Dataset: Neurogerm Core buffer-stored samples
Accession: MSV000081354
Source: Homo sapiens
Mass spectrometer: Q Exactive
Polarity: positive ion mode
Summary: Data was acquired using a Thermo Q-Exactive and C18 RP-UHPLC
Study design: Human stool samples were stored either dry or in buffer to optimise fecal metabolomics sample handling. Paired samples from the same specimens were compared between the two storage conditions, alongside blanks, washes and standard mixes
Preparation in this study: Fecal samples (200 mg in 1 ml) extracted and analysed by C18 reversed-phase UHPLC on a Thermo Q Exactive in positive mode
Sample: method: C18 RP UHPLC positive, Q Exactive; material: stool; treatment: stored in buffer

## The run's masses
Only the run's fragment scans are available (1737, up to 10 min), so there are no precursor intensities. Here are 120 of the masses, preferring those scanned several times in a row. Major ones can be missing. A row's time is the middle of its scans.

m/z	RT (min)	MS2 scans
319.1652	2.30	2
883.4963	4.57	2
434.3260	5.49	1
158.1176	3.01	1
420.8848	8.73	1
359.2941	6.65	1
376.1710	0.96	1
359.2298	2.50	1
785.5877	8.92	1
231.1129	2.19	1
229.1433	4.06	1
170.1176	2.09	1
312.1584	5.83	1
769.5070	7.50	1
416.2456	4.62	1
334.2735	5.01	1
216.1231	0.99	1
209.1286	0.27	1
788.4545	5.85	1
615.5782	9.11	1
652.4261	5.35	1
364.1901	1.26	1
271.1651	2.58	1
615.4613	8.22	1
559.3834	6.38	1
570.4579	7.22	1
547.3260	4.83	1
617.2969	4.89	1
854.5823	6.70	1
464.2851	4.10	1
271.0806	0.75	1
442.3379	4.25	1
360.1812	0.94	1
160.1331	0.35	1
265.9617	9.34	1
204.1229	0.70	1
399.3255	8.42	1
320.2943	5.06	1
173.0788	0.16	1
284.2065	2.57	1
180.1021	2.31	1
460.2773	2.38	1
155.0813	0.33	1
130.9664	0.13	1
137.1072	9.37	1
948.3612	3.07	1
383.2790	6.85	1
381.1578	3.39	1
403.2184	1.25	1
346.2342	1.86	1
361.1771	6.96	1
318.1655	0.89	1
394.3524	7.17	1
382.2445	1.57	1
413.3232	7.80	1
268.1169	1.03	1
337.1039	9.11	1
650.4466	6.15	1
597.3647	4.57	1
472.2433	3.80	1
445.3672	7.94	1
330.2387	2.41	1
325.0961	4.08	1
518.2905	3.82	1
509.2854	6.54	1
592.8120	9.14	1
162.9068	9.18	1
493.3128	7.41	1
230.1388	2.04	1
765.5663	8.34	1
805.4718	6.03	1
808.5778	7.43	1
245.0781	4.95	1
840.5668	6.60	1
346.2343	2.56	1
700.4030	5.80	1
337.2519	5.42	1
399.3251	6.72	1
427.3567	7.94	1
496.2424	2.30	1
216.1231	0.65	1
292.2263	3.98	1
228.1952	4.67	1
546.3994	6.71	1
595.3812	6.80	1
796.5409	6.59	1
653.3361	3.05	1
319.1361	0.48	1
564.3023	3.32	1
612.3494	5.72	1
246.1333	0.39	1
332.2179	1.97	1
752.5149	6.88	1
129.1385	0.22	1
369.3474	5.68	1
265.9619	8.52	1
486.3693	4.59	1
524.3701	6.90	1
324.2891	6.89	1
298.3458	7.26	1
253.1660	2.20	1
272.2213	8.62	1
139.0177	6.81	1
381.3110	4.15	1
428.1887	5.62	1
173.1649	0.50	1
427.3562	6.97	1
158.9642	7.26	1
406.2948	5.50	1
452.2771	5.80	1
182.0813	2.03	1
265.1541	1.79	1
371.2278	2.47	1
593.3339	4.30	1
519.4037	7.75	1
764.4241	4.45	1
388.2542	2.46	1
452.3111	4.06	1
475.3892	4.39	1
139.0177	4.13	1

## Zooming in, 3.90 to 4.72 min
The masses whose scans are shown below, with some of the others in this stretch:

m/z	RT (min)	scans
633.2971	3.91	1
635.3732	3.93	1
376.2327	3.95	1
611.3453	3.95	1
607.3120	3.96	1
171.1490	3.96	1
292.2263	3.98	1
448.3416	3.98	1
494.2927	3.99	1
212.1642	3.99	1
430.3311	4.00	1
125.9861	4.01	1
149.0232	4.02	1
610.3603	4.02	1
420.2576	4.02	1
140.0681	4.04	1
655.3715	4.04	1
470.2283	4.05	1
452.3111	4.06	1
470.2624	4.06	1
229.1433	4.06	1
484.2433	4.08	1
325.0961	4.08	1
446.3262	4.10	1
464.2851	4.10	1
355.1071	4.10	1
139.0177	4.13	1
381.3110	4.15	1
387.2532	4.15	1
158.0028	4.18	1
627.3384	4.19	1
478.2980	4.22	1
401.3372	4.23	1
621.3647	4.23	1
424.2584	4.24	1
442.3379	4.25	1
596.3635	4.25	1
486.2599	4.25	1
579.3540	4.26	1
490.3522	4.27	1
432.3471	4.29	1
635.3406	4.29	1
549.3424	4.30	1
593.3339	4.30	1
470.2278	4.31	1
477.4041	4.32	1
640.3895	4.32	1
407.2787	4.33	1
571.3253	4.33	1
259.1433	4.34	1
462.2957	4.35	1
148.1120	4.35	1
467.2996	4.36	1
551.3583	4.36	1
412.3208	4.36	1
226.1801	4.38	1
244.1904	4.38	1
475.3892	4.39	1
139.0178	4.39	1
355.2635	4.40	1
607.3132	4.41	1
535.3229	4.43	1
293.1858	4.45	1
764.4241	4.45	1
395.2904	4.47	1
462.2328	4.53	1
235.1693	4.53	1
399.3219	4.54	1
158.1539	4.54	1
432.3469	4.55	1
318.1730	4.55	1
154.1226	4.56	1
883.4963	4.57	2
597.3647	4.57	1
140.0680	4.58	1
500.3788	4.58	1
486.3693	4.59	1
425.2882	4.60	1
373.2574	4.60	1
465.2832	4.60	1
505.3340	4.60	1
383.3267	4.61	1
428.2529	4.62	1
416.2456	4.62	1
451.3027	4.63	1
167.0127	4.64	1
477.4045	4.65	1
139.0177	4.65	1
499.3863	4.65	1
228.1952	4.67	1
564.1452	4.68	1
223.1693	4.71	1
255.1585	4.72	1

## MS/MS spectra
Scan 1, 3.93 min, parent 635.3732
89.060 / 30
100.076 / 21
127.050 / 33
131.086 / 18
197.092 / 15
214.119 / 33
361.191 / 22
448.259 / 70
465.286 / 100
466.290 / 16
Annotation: [M+H]+ of C35H50N6O3S, probably CC(C)c1nc(CN(C)C(=O)NC(CCN2CCOCC2)C(=O)NC(CCC(N)Cc2ccccc2)Cc2ccccc2)cs1. Likely class: Carboxylic acids and derivatives.
Fragment ions:
- 100.076: C5H10NO+ methylene-morpholinium
- 127.050: C5H7N2O2+
- 131.086: C10H11+
- 197.092: C9H13N2O3+
- 214.119: C9H16N3O3+
- 361.191: C23H25N2O2+
- 448.259: C27H34N3O3+
- 465.286: C27H37N4O3+
Possible structures for C35H50N6O3S [M+H]+ (probability):
- 73% CC(C)c1nc(CN(C)C(=O)NC(CCN2CCOCC2)C(=O)NC(CCC(N)Cc2ccccc2)Cc2ccccc2)cs1
- 27% other

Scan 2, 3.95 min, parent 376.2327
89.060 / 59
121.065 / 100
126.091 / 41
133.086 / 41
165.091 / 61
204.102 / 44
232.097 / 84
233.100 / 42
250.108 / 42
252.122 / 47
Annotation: Ion formula C18H34NO7+; adduct and structure open. Likely class: Phenol ethers. A better scan would help confirm this.
Fragment ions:
- 89.060: C4H9O2+
- 121.065: C8H9O+
- 133.086: C6H13O3+
- 165.091: C10H13O2+
- 204.102: C12H14NO2+

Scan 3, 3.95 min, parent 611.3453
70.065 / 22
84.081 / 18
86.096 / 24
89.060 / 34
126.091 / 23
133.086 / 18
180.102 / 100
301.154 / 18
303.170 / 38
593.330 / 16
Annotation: Ion C33H47N4O7+, likely [M+H]+ of C33H46N4O7; structure open. A better scan would help confirm this.
Fragment ions:
- 70.065: C4H8N+
- 84.081: C5H10N+
- 86.096: C5H12N+
- 126.091: C7H12NO+
- 180.102: C10H14NO2+
- 301.154: C17H21N2O3+
- 303.170: C17H23N2O3+

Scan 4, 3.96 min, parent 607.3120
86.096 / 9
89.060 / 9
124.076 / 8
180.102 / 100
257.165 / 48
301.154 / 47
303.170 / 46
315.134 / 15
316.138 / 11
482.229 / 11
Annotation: Ion C33H43N4O7+, likely [M+H]+ of C33H42N4O7; structure open.
Fragment ions:
- 86.096: C5H12N+
- 124.076: C7H10NO+
- 180.102: C10H14NO2+
- 257.165: C16H21N2O+
- 301.154: C17H21N2O3+
- 303.170: C17H23N2O3+
- 315.134: C17H19N2O4+
- 482.229: C26H32N3O6+

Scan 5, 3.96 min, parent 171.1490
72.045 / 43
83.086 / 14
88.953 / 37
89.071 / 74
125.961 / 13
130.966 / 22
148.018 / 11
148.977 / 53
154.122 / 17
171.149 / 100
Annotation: Ion formula C9H19N2O+; adduct and structure open.

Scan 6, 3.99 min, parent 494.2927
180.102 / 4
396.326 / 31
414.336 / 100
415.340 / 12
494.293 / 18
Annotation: Tentative composition C27H44NO5S+.
Fragment ions:
- 180.102: C10H14NO2+
- 396.326: C27H42NO+ loss of H2O4S
- 414.336: C27H44NO2+ loss of SO3
- 494.293: precursor

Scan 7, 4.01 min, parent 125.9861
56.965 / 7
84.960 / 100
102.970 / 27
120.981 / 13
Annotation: Probably not a sample metabolite as such: calcium adduct ion, CaC3H4NO2+.

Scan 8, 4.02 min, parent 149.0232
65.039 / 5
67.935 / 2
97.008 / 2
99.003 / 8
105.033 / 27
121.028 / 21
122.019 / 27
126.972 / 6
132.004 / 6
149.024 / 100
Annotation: Ion formula C8H5O3+; adduct and structure open. A better scan would help confirm this.
Fragment ions:
- 65.039: C5H5+ loss of C3O3
- 105.033: C7H5O+ loss of CO2
- 121.028: C7H5O2+ loss of CO
- 149.024: precursor

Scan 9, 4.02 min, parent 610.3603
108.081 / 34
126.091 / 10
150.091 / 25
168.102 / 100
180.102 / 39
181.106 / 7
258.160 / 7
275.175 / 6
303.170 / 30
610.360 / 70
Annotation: Tentative composition C33H48N5O6+. Likely class: Tetrapyrroles and derivatives.
Fragment ions:
- 108.081: C7H10N+
- 126.091: C7H12NO+
- 150.091: C9H12NO+
- 168.102: C9H14NO2+
- 180.102: C10H14NO2+
- 258.160: C15H20N3O+
- 275.175: C16H23N2O2+
- 303.170: C17H23N2O3+
- 610.360: precursor

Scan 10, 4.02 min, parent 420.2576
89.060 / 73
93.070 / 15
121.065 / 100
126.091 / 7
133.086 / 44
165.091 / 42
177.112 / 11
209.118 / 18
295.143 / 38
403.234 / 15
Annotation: [M+NH4]+ of C20H34O8, probably OCCOCCOCCOCCOCCOCCOCCOc1ccccc1. Likely class: Phenol ethers.
Fragment ions:
- 89.060: C4H9O2+ from *CCOCCO
- 93.070: C7H9+
- 121.065: C8H9O+ from *CCOc1ccccc1
- 133.086: C6H13O3+ from *CCOCCOCCO
- 165.091: C10H13O2+ from *CCOCCOc1ccccc1
- 177.112: C8H17O4+ from *CCOCCOCCOCCO
- 209.118: C12H17O3+ from *CCOCCOCCOc1ccccc1
- 403.234: C20H35O8+ loss of NH3
Possible structures for C20H34O8 [M+NH4]+ (probability):
- 77% OCCOCCOCCOCCOCCOCCOCCOc1ccccc1
- 23% other

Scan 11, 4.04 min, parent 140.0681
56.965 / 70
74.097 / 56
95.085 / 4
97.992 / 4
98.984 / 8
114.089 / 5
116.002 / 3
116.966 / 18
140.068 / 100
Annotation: No formula scored well. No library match.

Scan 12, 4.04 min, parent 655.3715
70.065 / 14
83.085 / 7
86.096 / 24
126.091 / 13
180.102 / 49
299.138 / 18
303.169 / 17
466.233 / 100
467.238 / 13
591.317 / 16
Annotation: Fragments with one fitting formula: 126.091 C7H12NO+, 86.096 C5H12N+, 83.085 C6H11+, 70.065 C4H8N+. Commonly read as 86.096 (leucine or isoleucine immonium), though other structures fit. No formula scored well. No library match.

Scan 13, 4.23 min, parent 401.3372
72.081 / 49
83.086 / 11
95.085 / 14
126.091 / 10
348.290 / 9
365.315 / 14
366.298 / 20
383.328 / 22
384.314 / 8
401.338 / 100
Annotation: Ion C22H45N2O4+, likely [M+H]+ of C22H44N2O4; structure open.
Fragment ions:
- 72.081: C4H10N+
- 83.086: C6H11+
- 95.085: C7H11+
- 126.091: C7H12NO+
- 348.290: C22H38NO2+ loss of 2 H2O + NH3
- 365.315: C22H41N2O2+ loss of 2 H2O
- 383.328: C22H43N2O3+ loss of H2O
- 401.338: precursor

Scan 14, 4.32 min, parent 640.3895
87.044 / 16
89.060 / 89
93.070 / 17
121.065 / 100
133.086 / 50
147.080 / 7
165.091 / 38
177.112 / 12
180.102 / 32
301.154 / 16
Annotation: Ion formula C30H58NO13+; adduct and structure open. Likely class: Phenol ethers.
Fragment ions:
- 87.044: C4H7O2+
- 89.060: C4H9O2+
- 93.070: C7H9+
- 121.065: C8H9O+
- 133.086: C6H13O3+
- 147.080: C10H11O+
- 165.091: C10H13O2+
- 177.112: C8H17O4+
- 180.102: C10H14NO2+
- 301.154: C14H23NO6+•

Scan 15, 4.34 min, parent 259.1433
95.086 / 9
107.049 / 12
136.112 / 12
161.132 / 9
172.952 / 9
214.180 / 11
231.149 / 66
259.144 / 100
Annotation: Tentative composition C15H19N2O2+.
Fragment ions:
- 95.086: C7H11+
- 107.049: C7H7O+
- 136.112: C9H14N+
- 161.132: C12H17+ loss of C3H2N2O2
- 231.149: C14H19N2O+ loss of CO
- 259.144: precursor

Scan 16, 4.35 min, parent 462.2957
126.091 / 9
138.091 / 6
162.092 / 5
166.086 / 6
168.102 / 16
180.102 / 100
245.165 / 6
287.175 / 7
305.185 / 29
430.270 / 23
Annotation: Mass differences fit CH4O to 430.270. Fragments with one fitting formula: 138.091 C8H12NO+. Tentative formulas, best first: C25H40N3O5+ 0.48. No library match.

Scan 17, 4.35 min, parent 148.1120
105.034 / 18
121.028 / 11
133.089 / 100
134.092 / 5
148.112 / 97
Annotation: Ion formula C10H14N+; adduct and structure open.

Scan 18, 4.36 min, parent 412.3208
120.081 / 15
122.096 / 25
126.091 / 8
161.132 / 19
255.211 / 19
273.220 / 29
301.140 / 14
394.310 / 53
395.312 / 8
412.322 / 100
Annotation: Ion formula C27H42NO2+; adduct and structure open. Likely class: Steroids and steroid derivatives.
Fragment ions:
- 120.081: C8H10N+
- 122.096: C8H12N+
- 126.091: C7H12NO+
- 161.132: C12H17+
- 255.211: C19H27+
- 394.310: C27H40NO+ loss of H2O
- 412.322: precursor

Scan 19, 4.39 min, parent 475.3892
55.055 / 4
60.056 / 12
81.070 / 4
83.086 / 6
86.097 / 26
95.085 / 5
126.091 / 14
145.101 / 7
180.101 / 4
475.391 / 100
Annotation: Tentative composition C29H51N2O3+.
Fragment ions:
- 55.055: C4H7+
- 81.070: C6H9+
- 83.086: C6H11+
- 86.097: C5H12N+
- 95.085: C7H11+
- 126.091: C7H12NO+
- 145.101: C11H13+
- 180.101: C10H14NO2+
- 475.391: precursor

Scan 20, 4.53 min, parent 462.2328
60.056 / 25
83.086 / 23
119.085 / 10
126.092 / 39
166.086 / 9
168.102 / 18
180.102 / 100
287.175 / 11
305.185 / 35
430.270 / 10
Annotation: Fragments with one fitting formula: 126.092 C7H12NO+, 119.085 C9H11+, 83.086 C6H11+. No formula scored well. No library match.

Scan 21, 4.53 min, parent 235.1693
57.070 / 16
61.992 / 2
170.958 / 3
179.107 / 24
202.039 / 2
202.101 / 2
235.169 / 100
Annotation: [M+H]+ of C15H22O2; best candidate, uncertain: 3,5-Ditert-butyl-4-hydroxybenzaldehyde, CC(C)(C)c1cc(C=O)cc(C(C)(C)C)c1O.
Fragment ions:
- 57.070: C4H9+
- 179.107: C11H15O2+ loss of C4H8
- 235.169: precursor
Possible structures for C15H22O2 [M+H]+ (probability):
- 69% 3,5-Ditert-butyl-4-hydroxybenzaldehyde, CC(C)(C)c1cc(C=O)cc(C(C)(C)C)c1O
- 19% 3,5-Di-tert-butylsalicylaldehyde, CC(C)(C)c1cc(C=O)c(O)c(C(C)(C)C)c1
- 3% 3,5-Di-tert-butylbenzoic acid, CC(C)(C)c1cc(C(=O)O)cc(C(C)(C)C)c1
- 9% other

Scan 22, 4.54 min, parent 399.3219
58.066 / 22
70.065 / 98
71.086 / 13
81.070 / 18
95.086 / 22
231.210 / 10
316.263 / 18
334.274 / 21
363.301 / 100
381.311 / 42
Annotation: Ion C22H43N2O4+, likely [M+H]+ of C22H42N2O4; structure open.
Fragment ions:
- 58.066: C3H8N+
- 70.065: C4H8N+
- 71.086: C5H11+
- 81.070: C6H9+
- 95.086: C7H11+
- 316.263: C21H34NO+
- 334.274: C21H36NO2+
- 363.301: C22H39N2O2+ loss of 2 H2O
- 381.311: C22H41N2O3+ loss of H2O

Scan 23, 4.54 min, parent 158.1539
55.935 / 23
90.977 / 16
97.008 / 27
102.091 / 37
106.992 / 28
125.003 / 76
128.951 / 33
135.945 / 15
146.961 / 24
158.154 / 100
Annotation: Ion C9H20NO+, likely [M+H]+ of C9H19NO; structure open. Some main peaks are unassigned, so the spectrum may be mixed.

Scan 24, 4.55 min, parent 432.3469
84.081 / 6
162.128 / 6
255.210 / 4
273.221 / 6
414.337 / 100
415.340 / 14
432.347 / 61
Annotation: [M+H]+ of C27H45NO3; a weak lead is CC1CNC2C(C)C3C(CC4C5CCC6CC(O)CCC6(C)C5CCC43C)OC2(O)C1 or something close to it. Likely class: Steroids and steroid derivatives.
Fragment ions:
- 84.081: C5H10N+
- 162.128: C11H16N+
- 255.210: C19H27+
- 273.221: C19H29O+
- 414.337: C27H44NO2+ loss of H2O
- 432.347: precursor
Possible structures for C27H45NO3 [M+H]+ (probability):
- 35% CC1CNC2C(C)C3C(CC4C5CCC6CC(O)CCC6(C)C5CCC43C)OC2(O)C1
- 6% CC1CNC2(CC1O)OC1CC3C4CCC5CC(O)CCC5(C)C4CCC3(C)C1C2C
- 3% Peimine, CC1CCC2N(C1)CC1C3CC4C(CC(O)C5CC(O)CCC54C)C3CCC1C2(C)O
- 56% other

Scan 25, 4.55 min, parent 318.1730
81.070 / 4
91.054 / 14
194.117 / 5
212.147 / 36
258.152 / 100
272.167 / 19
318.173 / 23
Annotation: Ion C15H28NO4S+, likely [M+H]+ of C15H27NO4S; structure open.
Fragment ions:
- 81.070: C6H9+
- 91.054: C7H7+
- 194.117: C11H16NO2+
- 212.147: C12H22NS+
- 258.152: C13H24NO2S+ loss of C2H4O2
- 272.167: C14H26NO2S+ loss of CH2O2
- 318.173: precursor

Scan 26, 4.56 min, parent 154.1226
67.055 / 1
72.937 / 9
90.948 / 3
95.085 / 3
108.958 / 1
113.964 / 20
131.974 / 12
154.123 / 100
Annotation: Ion formula C9H16NO+; adduct and structure open.

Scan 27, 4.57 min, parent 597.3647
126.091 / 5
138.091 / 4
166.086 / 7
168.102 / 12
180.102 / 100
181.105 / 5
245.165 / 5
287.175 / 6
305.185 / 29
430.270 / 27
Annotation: [M+H]+ of C33H48N4O6; best candidate, uncertain: Stercobilinogen, CCC1C(=O)NC(Cc2[nH]c(Cc3[nH]c(CC4NC(=O)C(C)C4CC)c(C)c3CCC(=O)O)c(CCC(=O)O)c2C)C1C. Likely class: Tetrapyrroles and derivatives.
Fragment ions:
- 126.091: C7H12NO+
- 138.091: C8H12NO+
- 166.086: C9H12NO2+
- 168.102: C9H14NO2+
- 180.102: C10H14NO2+
- 245.165: C15H21N2O+
- 287.175: C17H23N2O2+
- 305.185: C17H25N2O3+
- 430.270: C24H36N3O4+
Possible structures for C33H48N4O6 [M+H]+ (probability):
- 60% Stercobilinogen, CCC1C(=O)NC(Cc2[nH]c(Cc3[nH]c(CC4NC(=O)C(C)C4CC)c(C)c3CCC(=O)O)c(CCC(=O)O)c2C)C1C
- 40% other

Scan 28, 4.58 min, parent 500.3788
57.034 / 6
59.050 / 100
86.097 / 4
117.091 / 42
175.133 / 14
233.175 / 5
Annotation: [M+NH4]+ of C24H50O9, probably PPG (8), CC(O)COC(C)COC(C)COC(C)COC(C)COC(C)COC(C)COC(C)CO.
Fragment ions:
- 57.034: C3H5O+
- 59.050: C3H7O+
- 117.091: C6H13O2+
- 175.133: C9H19O3+
- 233.175: C12H25O4+
Possible structures for C24H50O9 [M+NH4]+ (probability):
- 72% PPG (8), CC(O)COC(C)COC(C)COC(C)COC(C)COC(C)COC(C)COC(C)CO
- 6% CC(O)COC(C)COC(C)COC(C)COCC(C)OCC(C)OCC(C)OCC(C)O
- 22% other

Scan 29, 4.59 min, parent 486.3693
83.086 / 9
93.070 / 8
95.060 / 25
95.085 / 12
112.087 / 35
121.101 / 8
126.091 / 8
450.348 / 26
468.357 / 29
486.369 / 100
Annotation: Ion C29H48N3O3+, likely [M+H]+ of C29H47N3O3; structure open.
Fragment ions:
- 83.086: C6H11+
- 93.070: C7H9+
- 95.060: C5H7N2+
- 95.085: C7H11+
- 112.087: C5H10N3+
- 121.101: C9H13+
- 126.091: C7H12NO+
- 450.348: C29H44N3O+ loss of 2 H2O
- 468.357: C29H46N3O2+ loss of H2O
- 486.369: precursor
Possible structures for C29H47N3O3 [M+H]+ (probability):
- 10% CC(CCC(=O)NCCc1cnc[nH]1)C1CCC2C3CC(O)C4CC(O)CCC4(C)C3CCC12C (in silico)
- 90% other

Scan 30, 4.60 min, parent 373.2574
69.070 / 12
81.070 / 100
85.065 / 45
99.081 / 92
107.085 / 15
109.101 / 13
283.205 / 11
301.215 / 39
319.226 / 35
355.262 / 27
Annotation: Ion C20H37O6+, likely [M+H]+ of C20H36O6; structure open.
Fragment ions:
- 69.070: C5H9+
- 81.070: C6H9+
- 85.065: C5H9O+
- 99.081: C6H11O+
- 107.085: C8H11+
- 109.101: C8H13+
- 283.205: C20H27O+
- 301.215: C20H29O2+
- 319.226: C20H31O3+ loss of 3 H2O

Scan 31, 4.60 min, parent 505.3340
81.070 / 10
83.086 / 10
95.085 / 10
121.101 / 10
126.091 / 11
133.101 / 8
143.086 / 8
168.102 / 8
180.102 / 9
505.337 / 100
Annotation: Appears at about the same time as scan 28, and the two masses fit one molecule, C24H50O9, as [M+NH4]+ there and [M+Na]+ here. So this ion is probably C24H50NaO9+.
Fragment ions:
- 81.070: C6H9+
- 83.086: C6H11+
- 95.085: C7H11+
- 121.101: C9H13+
- 133.101: C10H13+
- 143.086: C11H11+
- 505.337: precursor

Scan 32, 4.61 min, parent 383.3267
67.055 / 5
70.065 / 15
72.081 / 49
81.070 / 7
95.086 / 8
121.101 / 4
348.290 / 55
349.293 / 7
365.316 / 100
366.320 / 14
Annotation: Ion C22H43N2O3+, likely [M+H]+ of C22H42N2O3; structure open.
Fragment ions:
- 67.055: C5H7+
- 70.065: C4H8N+
- 72.081: C4H10N+
- 81.070: C6H9+
- 95.086: C7H11+
- 121.101: C9H13+
- 348.290: C22H38NO2+ loss of H2O + NH3
- 365.316: C22H41N2O2+ loss of H2O

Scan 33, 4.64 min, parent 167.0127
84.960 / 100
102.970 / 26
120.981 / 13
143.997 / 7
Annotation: Likely inorganic or metal-containing ion.

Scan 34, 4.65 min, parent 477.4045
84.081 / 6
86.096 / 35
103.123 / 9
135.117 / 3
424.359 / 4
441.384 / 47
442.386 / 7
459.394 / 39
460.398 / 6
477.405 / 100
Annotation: Ion C29H53N2O3+, likely [M+H]+ of C29H52N2O3; structure open.
Fragment ions:
- 84.081: C5H10N+
- 86.096: C5H12N+
- 103.123: C5H15N2+
- 135.117: C10H15+
- 424.359: C29H46NO+ loss of 2 H2O + NH3
- 441.384: C29H49N2O+ loss of 2 H2O
- 459.394: C29H51N2O2+ loss of H2O
- 477.405: precursor
Possible structures for C29H52N2O3 [M+H]+ (probability):
- 11% CC(CCC(=O)NCCCCCN)C1CCC2C3CCC4CC(O)CCC4(C)C3CC(O)C12C (in silico)
- 89% other

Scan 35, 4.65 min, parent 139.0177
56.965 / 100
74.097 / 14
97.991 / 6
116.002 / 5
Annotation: Likely inorganic or metal-containing ion.

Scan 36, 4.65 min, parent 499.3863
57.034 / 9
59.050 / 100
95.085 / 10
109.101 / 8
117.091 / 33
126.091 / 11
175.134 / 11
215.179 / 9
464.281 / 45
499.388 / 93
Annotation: Comes out with scan 34, and together they fit one molecule, C29H52N2O3, as [M+H]+ there and [M+Na]+ here. The ion is then C29H52N2NaO3+.
Fragment ions:
- 57.034: C3H5O+
- 59.050: C3H7O+
- 95.085: C7H11+
- 109.101: C8H13+
- 117.091: C6H13O2+
- 126.091: C7H12NO+
- 215.179: C16H23+
- 499.388: precursor

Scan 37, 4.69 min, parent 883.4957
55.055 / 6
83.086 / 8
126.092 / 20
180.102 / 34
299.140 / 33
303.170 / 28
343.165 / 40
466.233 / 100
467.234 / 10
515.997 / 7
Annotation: Fragments with one fitting formula: 126.092 C7H12NO+, 83.086 C6H11+, 55.055 C4H7+. No formula scored well. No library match.

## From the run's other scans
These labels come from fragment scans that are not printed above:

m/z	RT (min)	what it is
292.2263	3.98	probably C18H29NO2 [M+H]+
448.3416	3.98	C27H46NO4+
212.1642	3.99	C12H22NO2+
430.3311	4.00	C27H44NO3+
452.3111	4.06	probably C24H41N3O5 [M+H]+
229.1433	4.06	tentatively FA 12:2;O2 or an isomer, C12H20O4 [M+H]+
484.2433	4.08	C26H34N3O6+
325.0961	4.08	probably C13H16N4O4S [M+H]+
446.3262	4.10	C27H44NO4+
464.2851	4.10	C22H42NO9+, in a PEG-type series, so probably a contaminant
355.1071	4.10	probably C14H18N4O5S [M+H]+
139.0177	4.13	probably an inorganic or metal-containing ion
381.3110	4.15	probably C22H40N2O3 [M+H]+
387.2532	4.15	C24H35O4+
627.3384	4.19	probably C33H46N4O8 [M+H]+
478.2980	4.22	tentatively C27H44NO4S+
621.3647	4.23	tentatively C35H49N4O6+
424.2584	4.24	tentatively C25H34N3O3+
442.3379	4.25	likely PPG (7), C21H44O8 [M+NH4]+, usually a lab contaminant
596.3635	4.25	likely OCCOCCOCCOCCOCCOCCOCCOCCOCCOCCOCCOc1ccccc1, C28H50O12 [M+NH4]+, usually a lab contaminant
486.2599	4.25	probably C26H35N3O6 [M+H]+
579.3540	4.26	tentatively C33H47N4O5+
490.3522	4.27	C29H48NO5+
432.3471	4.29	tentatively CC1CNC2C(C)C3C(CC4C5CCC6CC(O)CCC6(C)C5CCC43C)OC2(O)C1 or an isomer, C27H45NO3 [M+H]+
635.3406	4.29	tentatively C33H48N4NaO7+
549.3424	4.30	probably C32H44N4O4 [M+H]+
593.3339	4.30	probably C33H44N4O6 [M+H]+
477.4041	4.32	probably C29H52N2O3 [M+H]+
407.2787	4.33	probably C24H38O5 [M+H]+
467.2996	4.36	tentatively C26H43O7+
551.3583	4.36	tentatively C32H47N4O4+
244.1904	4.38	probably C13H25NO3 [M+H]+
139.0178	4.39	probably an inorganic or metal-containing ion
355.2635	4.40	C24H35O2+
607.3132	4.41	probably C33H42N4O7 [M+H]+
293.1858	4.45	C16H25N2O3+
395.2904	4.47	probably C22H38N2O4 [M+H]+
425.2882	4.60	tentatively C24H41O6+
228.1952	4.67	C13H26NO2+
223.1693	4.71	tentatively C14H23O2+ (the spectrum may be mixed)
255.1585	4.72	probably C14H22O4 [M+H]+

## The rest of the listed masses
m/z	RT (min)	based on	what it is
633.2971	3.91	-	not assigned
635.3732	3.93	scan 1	likely CC(C)c1nc(CN(C)C(=O)NC(CCN2CCOCC2)C(=O)NC(CCC(N)Cc2ccccc2)Cc2ccccc2)cs1, C35H50N6O3S [M+H]+
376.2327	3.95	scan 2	probably C18H34NO7+, in a PEG-type series, so probably a contaminant
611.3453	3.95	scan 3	probably C33H46N4O7 [M+H]+
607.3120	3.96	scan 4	probably C33H42N4O7 [M+H]+
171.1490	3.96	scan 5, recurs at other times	probably C9H19N2O+ (perhaps background, or a peak's tail)
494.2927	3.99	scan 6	tentatively C27H44NO5S+
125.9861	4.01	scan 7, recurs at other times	probably a calcium adduct ion (perhaps background, or a peak's tail)
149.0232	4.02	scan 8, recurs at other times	probably C8H5O3+ (perhaps background, or a peak's tail)
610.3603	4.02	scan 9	tentatively C33H48N5O6+
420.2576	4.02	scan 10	likely OCCOCCOCCOCCOCCOCCOCCOc1ccccc1, C20H34O8 [M+NH4]+, usually a lab contaminant
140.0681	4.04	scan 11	not assigned
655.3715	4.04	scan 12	not assigned
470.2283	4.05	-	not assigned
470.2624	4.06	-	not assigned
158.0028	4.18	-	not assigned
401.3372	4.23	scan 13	probably C22H44N2O4 [M+H]+
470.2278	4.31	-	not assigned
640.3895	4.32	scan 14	C30H58NO13+, in a PEG-type series, so probably a contaminant
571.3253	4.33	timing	probably [M+Na]+ of the molecule that gives 549.3424 (C32H44N4O4)
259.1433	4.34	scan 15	tentatively C15H19N2O2+
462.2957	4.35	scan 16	not assigned
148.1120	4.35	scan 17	C10H14N+
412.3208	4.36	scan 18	C27H42NO2+
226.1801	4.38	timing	probably [M+H-H2O]+ of the molecule that gives 244.1904 (C13H25NO3)
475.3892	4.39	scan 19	tentatively C29H51N2O3+
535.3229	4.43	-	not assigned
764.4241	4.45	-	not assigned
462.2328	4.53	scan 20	not assigned
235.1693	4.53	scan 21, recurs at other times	tentatively 3,5-Ditert-butyl-4-hydroxybenzaldehyde, C15H22O2 [M+H]+, usually a lab contaminant (perhaps background, or a peak's tail)
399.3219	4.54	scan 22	probably C22H42N2O4 [M+H]+
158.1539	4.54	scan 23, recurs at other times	probably C9H19NO [M+H]+ (the spectrum may be mixed) (perhaps background, or a peak's tail)
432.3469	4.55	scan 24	tentatively CC1CNC2C(C)C3C(CC4C5CCC6CC(O)CCC6(C)C5CCC43C)OC2(O)C1 or an isomer, C27H45NO3 [M+H]+
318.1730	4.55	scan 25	probably C15H27NO4S [M+H]+
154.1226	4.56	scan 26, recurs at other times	probably C9H16NO+ (perhaps background, or a peak's tail)
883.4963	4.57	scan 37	not assigned
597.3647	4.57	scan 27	tentatively Stercobilinogen, C33H48N4O6 [M+H]+
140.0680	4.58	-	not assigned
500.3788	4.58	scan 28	likely PPG (8), C24H50O9 [M+NH4]+, usually a lab contaminant
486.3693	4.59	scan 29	probably C29H47N3O3 [M+H]+
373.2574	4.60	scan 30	probably C20H36O6 [M+H]+
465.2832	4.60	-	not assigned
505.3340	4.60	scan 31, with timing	probably [M+Na]+ of the molecule that gives 500.3788 (likely PPG (8)), usually a lab contaminant
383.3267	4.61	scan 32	probably C22H42N2O3 [M+H]+
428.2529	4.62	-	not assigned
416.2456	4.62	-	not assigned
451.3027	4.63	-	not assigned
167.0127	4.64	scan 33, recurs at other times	probably an inorganic or metal-containing ion (perhaps background, or a peak's tail)
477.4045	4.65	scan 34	probably C29H52N2O3 [M+H]+
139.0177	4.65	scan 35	probably an inorganic or metal-containing ion
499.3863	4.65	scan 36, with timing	probably [M+Na]+ of the molecule that gives 477.4045 (C29H52N2O3)
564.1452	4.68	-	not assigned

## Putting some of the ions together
- At 4.30 min, 2 masses probably come from one molecule, C32H44N4O4: 549.3424 [M+H]+ and 571.3253 [M+Na]+.
- At 4.38 min, 2 masses probably come from one molecule, C13H25NO3: 244.1904 [M+H]+ and 226.1801 [M+H-H2O]+.
- At 4.58 min, 2 masses probably come from one molecule, likely PPG (8) (C24H50O9), usually a lab contaminant: 500.3788 [M+NH4]+ and 505.3340 [M+Na]+.
- At 4.65 min, 2 masses probably come from one molecule, C29H52N2O3: 477.4045 [M+H]+ and 499.3863 [M+Na]+.